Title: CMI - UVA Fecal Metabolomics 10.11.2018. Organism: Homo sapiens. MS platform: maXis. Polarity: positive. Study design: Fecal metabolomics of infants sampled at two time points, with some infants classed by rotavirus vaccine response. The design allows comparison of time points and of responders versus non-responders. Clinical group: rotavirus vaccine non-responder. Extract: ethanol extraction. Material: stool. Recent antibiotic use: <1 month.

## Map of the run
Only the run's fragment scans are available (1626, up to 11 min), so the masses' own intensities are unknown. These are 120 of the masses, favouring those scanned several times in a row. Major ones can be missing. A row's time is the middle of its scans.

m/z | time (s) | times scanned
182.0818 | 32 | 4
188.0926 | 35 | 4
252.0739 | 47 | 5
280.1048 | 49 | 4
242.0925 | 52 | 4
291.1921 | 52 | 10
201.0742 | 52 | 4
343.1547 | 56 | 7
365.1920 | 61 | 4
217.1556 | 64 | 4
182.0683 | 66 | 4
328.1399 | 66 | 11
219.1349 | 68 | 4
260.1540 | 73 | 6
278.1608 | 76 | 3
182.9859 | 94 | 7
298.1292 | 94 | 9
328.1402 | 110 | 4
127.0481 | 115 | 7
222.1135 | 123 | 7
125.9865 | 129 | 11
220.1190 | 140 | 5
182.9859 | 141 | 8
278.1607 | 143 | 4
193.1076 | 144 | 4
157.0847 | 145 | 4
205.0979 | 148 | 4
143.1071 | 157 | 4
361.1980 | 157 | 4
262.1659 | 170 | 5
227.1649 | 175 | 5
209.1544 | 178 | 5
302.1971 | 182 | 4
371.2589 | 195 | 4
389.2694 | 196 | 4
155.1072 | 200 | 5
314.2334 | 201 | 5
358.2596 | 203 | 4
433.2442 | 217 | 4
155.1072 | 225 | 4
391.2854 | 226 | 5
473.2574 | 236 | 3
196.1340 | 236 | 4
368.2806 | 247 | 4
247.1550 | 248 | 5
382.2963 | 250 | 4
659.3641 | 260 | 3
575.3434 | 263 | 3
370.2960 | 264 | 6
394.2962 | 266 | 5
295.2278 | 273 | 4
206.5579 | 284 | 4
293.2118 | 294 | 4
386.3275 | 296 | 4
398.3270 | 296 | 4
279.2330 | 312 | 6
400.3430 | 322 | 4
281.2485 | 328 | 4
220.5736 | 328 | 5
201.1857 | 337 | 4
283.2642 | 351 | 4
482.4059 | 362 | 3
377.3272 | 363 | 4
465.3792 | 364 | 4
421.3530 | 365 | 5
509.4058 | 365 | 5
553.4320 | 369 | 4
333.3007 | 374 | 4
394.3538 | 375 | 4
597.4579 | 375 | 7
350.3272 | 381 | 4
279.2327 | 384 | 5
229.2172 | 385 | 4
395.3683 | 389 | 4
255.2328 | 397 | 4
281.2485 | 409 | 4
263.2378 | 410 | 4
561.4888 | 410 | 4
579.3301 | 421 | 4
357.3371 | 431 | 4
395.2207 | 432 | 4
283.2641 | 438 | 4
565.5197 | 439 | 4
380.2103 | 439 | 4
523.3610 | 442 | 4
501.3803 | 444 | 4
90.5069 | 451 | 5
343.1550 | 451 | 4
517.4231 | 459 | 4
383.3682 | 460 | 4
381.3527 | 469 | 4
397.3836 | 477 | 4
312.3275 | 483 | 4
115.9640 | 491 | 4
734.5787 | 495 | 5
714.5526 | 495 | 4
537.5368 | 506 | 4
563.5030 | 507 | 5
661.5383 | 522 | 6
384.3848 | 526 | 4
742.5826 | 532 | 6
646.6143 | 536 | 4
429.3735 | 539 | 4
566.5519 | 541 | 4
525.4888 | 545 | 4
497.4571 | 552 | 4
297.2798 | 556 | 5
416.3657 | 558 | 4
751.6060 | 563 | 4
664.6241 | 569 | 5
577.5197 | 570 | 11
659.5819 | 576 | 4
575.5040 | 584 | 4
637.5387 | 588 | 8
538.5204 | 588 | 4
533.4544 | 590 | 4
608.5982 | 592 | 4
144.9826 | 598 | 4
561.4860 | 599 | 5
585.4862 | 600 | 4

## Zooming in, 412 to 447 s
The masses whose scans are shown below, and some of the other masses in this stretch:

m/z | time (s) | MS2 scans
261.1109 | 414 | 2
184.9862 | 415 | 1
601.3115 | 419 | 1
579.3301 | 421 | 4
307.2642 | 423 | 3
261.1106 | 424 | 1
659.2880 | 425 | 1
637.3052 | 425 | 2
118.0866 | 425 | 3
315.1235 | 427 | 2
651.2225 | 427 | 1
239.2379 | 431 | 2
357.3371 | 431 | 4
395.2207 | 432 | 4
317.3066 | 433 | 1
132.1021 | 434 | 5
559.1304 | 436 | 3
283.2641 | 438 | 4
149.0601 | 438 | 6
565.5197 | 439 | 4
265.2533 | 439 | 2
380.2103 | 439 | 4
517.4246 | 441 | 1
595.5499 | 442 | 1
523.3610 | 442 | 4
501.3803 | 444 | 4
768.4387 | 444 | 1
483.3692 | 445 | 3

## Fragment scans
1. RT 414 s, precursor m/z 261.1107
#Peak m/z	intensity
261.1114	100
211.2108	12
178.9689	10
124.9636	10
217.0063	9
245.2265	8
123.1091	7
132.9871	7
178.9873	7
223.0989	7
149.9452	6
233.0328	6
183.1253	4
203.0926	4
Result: Ion formula probably C13H18NaO4+. This scan alone may not settle the call.

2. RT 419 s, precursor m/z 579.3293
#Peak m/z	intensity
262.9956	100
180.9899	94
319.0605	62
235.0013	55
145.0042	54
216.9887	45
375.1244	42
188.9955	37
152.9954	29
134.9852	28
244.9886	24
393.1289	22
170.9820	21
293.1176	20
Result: Ion formula probably C28H52O10P+. Confidence 0.67.
Peaks:
  134.9852 C3H4O4P+
  152.9954 C3H6O5P+
  180.9899 C4H6O6P+
  188.9955 C6H6O5P+
  235.0013 C7H8O7P+
  262.9956 C8H8O8P+
  293.1176 C19H17O3+

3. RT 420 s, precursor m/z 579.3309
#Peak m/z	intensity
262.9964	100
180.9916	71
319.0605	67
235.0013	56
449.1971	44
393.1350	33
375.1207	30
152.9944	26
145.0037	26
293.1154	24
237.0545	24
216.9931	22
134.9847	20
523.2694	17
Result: Ion formula probably C28H52O10P+. This scan alone may not settle the call.

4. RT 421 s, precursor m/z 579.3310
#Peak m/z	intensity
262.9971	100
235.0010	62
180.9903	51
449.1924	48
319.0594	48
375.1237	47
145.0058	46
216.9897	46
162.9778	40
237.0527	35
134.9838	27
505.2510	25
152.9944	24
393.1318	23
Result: Ion formula probably C28H52O10P+. Confidence 0.67.
Peaks:
  134.9838 C3H4O4P+
  145.0058 C5H6O3P+
  152.9944 C3H6O5P+
  180.9903 C4H6O6P+
  216.9897 C7H6O6P+
  235.0010 C7H8O7P+
  237.0527 C8H14O6P+
  393.1318 C16H26O9P+
  449.1924 C20H34O9P+

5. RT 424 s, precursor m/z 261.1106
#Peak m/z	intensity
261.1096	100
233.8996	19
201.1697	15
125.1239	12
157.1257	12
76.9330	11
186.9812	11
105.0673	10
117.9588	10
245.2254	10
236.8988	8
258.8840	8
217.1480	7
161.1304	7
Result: Ion formula probably C13H18NaO4+. This scan alone may not settle the call.

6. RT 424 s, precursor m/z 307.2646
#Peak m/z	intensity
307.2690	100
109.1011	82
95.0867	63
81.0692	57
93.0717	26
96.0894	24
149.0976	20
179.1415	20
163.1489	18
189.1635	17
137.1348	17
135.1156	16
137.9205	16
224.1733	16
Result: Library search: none. No confident formula. Fragments with one fitting formula: 163.1489 C12H19+, 109.1011 C8H13+.

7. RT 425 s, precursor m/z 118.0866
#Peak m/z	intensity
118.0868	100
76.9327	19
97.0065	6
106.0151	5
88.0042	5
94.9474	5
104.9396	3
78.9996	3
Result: Ion formula probably C5H12NO2+. This scan alone may not settle the call.

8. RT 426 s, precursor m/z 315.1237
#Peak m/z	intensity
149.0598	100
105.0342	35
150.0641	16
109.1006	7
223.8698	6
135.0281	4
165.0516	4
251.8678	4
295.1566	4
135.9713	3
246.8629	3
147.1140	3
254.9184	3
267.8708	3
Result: Tentatively Diethylene glycol dibenzoate, O=C(OCCOCCOC(=O)c1ccccc1)c1ccccc1 (C18H18O5, [M+H]+). Confidence 0.68. Class: Benzene and substituted derivatives. This scan alone may not settle the call.
Peaks:
  105.0342 C7H5O+
  109.1006 C8H13+
  135.0281 C4H7O5+
  149.0598 C9H9O2+
Structure candidates for C18H18O5 [M+H]+, most likely first:
  68% Diethylene glycol dibenzoate, O=C(OCCOCCOC(=O)c1ccccc1)c1ccccc1
  32% not listed

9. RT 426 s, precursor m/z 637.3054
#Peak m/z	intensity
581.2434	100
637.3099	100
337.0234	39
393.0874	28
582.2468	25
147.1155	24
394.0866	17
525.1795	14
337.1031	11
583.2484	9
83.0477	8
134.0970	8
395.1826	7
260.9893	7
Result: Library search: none. No confident formula. Mass differences fit C4H8 to 581.2434. Fragments with one fitting formula: 134.0970 C9H12N+.

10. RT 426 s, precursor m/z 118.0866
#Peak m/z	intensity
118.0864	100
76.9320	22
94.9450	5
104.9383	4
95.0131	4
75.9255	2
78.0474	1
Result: Composition C5H12NO2+; not identified further. This scan alone may not settle the call.

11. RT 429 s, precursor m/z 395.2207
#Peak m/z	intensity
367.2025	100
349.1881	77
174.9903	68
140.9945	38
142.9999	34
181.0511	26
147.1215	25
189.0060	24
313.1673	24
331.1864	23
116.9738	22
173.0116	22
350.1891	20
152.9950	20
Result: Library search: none. No confident formula.

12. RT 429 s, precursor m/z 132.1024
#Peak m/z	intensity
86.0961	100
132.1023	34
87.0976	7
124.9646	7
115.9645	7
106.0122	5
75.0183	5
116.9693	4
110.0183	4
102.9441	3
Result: Tentatively Leucine, CC(C)CC(N)C(=O)O or a related isomer (C6H13NO2, [M+H]+). Confidence 0.51. Class: Carboxylic acids and derivatives.
Peaks:
  86.0961 C5H12N+ (CH2O2 lost)
  132.1023 precursor

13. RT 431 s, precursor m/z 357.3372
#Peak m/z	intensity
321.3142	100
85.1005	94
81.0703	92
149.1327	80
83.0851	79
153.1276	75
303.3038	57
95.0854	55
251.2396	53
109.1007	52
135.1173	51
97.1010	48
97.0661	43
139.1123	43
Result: C22H45O3+; most likely C22H44O3 as [M+H]+. No structure assigned. Confidence 0.94.
Peaks:
  81.0703 C6H9+
  83.0851 C6H11+
  85.1005 C6H13+
  95.0854 C7H11+
  97.1010 C7H13+
  109.1007 C8H13+
  135.1173 C10H15+
  139.1123 C9H15O+
  149.1327 C11H17+
  153.1276 C10H17O+
  303.3038 C22H39+ (3 H2O lost)
Structure candidates for C22H44O3 [M+H]+, most likely first:
  31% 22-hydroxydocosanoate, O=C(O)CCCCCCCCCCCCCCCCCCCCCO
  3% 9-hydroxydocosanoic acid, CCCCCCCCCCCCCC(O)CCCCCCCC(=O)O
  66% not listed

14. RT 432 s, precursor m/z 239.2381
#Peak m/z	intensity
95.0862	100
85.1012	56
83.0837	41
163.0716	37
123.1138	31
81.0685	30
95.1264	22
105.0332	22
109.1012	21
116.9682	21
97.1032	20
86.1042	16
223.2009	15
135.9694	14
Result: C16H31O+; most likely C16H30O as [M+H]+. No structure assigned. Much of the strong signal is not assigned to this ion.

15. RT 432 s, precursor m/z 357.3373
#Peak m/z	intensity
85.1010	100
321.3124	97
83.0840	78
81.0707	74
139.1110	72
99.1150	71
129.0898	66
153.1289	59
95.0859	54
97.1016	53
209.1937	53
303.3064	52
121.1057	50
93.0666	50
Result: Ion formula probably C22H45O3+. This scan alone may not settle the call.

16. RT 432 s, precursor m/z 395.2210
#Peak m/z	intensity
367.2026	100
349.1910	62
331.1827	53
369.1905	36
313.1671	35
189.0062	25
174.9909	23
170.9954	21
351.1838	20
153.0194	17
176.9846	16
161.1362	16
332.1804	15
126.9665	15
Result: Reads as iron adduct ion (FeC17H38N3O2Na+). Confidence 0.70.

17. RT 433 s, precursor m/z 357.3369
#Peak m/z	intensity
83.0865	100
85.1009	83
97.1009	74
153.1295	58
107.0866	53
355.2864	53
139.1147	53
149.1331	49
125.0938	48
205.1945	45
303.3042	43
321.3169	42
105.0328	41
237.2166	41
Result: Ion formula probably C22H45O3+. Much of the strong signal is not assigned to this ion.

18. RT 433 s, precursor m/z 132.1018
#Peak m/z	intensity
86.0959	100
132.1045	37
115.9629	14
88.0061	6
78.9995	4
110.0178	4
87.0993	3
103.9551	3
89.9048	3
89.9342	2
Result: Tentatively Leucine, CC(C)CC(N)C(=O)O or a related isomer (C6H13NO2, [M+H]+). Confidence 0.52. Class: Carboxylic acids and derivatives.
Peaks:
  86.0959 C5H12N+ (CH2O2 lost)

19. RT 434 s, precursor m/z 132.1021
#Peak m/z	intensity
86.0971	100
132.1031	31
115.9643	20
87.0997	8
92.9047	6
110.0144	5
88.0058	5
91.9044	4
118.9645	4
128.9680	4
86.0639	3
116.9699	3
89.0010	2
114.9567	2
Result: Tentatively Leucine, CC(C)CC(N)C(=O)O or a related isomer (C6H13NO2, [M+H]+). Confidence 0.51. Class: Carboxylic acids and derivatives.
Peaks:
  86.0971 C5H12N+ (CH2O2 lost)
  132.1031 precursor

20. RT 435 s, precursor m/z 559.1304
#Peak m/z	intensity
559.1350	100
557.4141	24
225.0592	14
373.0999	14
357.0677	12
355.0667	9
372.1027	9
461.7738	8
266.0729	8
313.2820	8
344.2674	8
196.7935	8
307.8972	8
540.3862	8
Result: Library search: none. No confident formula.

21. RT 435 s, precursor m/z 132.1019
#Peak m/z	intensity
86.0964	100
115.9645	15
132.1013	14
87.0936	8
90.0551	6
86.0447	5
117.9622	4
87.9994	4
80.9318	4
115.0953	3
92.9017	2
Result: C6H14NO2+; most likely C6H13NO2 as [M+H]+. No structure assigned. Confidence 0.93. Class: Carboxylic acids and derivatives. This scan alone may not settle the call.
Peaks:
  86.0964 C5H12N+ (CH2O2 lost)
  90.0551 C3H8NO2+ (C3H6 lost)
  132.1013 precursor
Structure candidates for C6H13NO2 [M+H]+, most likely first:
  47% Leucine, CC(C)CC(N)C(=O)O
  6% Isoleucine, CCC(C)C(N)C(=O)O
  47% not listed

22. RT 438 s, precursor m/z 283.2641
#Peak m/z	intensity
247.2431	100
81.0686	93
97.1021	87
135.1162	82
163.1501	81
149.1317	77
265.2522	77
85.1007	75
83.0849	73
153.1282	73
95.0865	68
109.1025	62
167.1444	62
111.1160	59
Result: Composition C18H35O2+; not identified further. This scan alone may not settle the call. Confidence 0.91.
Peaks:
  83.0849 C6H11+
  85.1007 C6H13+
  95.0865 C7H11+
  97.1021 C7H13+
  135.1162 C10H15+
  153.1282 C10H17O+
  247.2431 C18H31+ (2 H2O lost)
  265.2522 C18H33O+ (H2O lost)

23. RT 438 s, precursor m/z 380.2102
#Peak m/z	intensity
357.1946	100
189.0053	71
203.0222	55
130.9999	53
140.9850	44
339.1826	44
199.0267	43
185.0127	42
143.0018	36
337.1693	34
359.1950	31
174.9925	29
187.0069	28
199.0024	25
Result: Reads as metal adduct ion. Confidence 0.67.

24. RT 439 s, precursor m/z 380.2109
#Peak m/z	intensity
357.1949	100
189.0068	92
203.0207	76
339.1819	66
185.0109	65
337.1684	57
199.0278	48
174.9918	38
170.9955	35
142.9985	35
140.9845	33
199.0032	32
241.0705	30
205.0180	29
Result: Reads as metal adduct ion. Confidence 0.67.

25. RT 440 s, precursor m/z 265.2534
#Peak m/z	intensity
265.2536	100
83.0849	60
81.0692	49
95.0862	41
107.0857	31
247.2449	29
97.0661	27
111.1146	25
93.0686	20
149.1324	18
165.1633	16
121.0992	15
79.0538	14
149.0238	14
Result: Composition C18H33O+; not identified further. May be an in-source fragment.

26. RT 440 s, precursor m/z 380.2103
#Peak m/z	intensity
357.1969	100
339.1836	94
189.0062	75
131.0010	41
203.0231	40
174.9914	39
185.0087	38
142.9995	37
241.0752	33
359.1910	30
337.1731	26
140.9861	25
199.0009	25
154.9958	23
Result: Reads as metal adduct ion. Confidence 0.67.

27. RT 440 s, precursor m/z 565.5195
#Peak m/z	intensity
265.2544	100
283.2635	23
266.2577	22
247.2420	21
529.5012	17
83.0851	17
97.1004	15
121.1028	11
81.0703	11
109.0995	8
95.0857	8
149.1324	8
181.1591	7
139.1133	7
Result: Composition C36H69O4+; not identified further.

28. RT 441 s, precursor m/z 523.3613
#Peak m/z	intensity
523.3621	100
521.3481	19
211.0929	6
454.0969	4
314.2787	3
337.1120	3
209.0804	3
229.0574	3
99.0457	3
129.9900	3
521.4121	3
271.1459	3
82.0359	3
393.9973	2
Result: Ion formula probably C28H52NaO7+. This scan alone may not settle the call.

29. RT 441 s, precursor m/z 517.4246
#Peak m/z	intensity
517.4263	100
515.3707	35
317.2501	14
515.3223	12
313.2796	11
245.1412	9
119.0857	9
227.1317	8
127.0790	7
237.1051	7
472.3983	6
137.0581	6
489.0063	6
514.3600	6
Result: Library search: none. No confident formula. Fragments with one fitting formula: 119.0857 C9H11+.

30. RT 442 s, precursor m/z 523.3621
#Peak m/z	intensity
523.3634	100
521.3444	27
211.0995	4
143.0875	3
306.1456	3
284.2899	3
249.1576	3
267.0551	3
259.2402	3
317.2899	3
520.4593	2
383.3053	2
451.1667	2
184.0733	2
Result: Ion formula probably C28H52NaO7+. This scan alone may not settle the call.

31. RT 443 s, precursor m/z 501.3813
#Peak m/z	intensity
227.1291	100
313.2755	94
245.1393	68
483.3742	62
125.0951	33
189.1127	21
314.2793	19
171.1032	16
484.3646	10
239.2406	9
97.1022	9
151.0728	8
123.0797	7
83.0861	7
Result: Ion formula probably C28H53O7+.
Peaks:
  83.0861 C6H11+
  97.1022 C7H13+
  123.0797 C8H11O+
  189.1127 C9H17O4+
  227.1291 C12H19O4+
  245.1393 C12H21O5+
  313.2755 C19H37O3+

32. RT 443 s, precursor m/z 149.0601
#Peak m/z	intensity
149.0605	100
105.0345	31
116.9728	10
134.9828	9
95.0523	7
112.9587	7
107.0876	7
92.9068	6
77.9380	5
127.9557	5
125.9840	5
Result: Tentatively Cinnamic acid, O=C(O)C=Cc1ccccc1 (C9H8O2, [M+H]+).

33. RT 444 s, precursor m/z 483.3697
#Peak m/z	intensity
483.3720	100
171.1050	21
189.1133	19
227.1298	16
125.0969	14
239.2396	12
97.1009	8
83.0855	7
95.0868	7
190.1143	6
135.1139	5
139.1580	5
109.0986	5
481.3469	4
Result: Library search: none. No confident formula. Fragments with one fitting formula: 125.0969 C8H13O+, 97.1009 C7H13+, 83.0855 C6H11+.

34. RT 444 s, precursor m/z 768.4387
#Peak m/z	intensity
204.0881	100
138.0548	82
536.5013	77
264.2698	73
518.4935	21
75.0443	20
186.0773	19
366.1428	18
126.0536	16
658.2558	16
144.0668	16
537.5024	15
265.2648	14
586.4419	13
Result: C36H66NO16+; most likely C36H65NO16 as [M+H]+. No structure assigned.

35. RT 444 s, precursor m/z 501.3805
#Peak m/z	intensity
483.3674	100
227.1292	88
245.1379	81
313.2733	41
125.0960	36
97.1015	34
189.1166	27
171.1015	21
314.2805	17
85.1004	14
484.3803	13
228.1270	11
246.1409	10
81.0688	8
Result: Ion formula probably C28H53O7+.
Peaks:
  85.1004 C6H13+
  97.1015 C7H13+
  125.0960 C8H13O+
  171.1015 C9H15O3+
  227.1292 C12H19O4+
  245.1379 C12H21O5+
  313.2733 C19H37O3+
  483.3674 C28H51O6+ (H2O lost)

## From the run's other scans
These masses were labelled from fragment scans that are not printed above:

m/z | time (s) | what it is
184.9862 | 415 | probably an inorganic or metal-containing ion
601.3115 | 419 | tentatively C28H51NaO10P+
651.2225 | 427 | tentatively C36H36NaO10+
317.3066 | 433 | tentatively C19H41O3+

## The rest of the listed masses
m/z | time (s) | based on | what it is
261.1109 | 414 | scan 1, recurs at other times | tentatively C13H18NaO4+ (perhaps background, or a peak's tail)
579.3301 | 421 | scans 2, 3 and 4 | tentatively C28H52O10P+
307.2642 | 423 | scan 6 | no label
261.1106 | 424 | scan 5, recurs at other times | tentatively C13H18NaO4+ (perhaps background, or a peak's tail)
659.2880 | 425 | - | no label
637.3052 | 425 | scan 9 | no label
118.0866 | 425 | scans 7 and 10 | tentatively C5H12NO2+
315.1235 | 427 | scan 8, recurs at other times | tentatively Diethylene glycol dibenzoate, C18H18O5 [M+H]+, usually a lab contaminant (perhaps background, or a peak's tail)
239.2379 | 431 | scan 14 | probably C16H30O [M+H]+ (the spectrum may be mixed)
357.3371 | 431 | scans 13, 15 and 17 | probably C22H44O3 [M+H]+
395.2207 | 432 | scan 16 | probably an iron adduct ion
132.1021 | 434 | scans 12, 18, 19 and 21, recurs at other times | tentatively Leucine or an isomer, C6H13NO2 [M+H]+ (perhaps background, or a peak's tail)
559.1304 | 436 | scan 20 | no label
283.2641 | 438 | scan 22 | probably C18H35O2+
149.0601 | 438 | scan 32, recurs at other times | tentatively Cinnamic acid, C9H8O2 [M+H]+ (perhaps background, or a peak's tail)
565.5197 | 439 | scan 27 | probably C36H69O4+
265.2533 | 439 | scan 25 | probably C18H33O+
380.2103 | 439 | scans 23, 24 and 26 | probably a metal adduct ion
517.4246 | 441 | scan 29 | no label
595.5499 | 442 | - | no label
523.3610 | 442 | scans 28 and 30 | tentatively C28H52NaO7+
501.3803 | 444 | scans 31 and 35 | tentatively C28H53O7+
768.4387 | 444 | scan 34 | probably C36H65NO16 [M+H]+
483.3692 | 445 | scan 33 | no label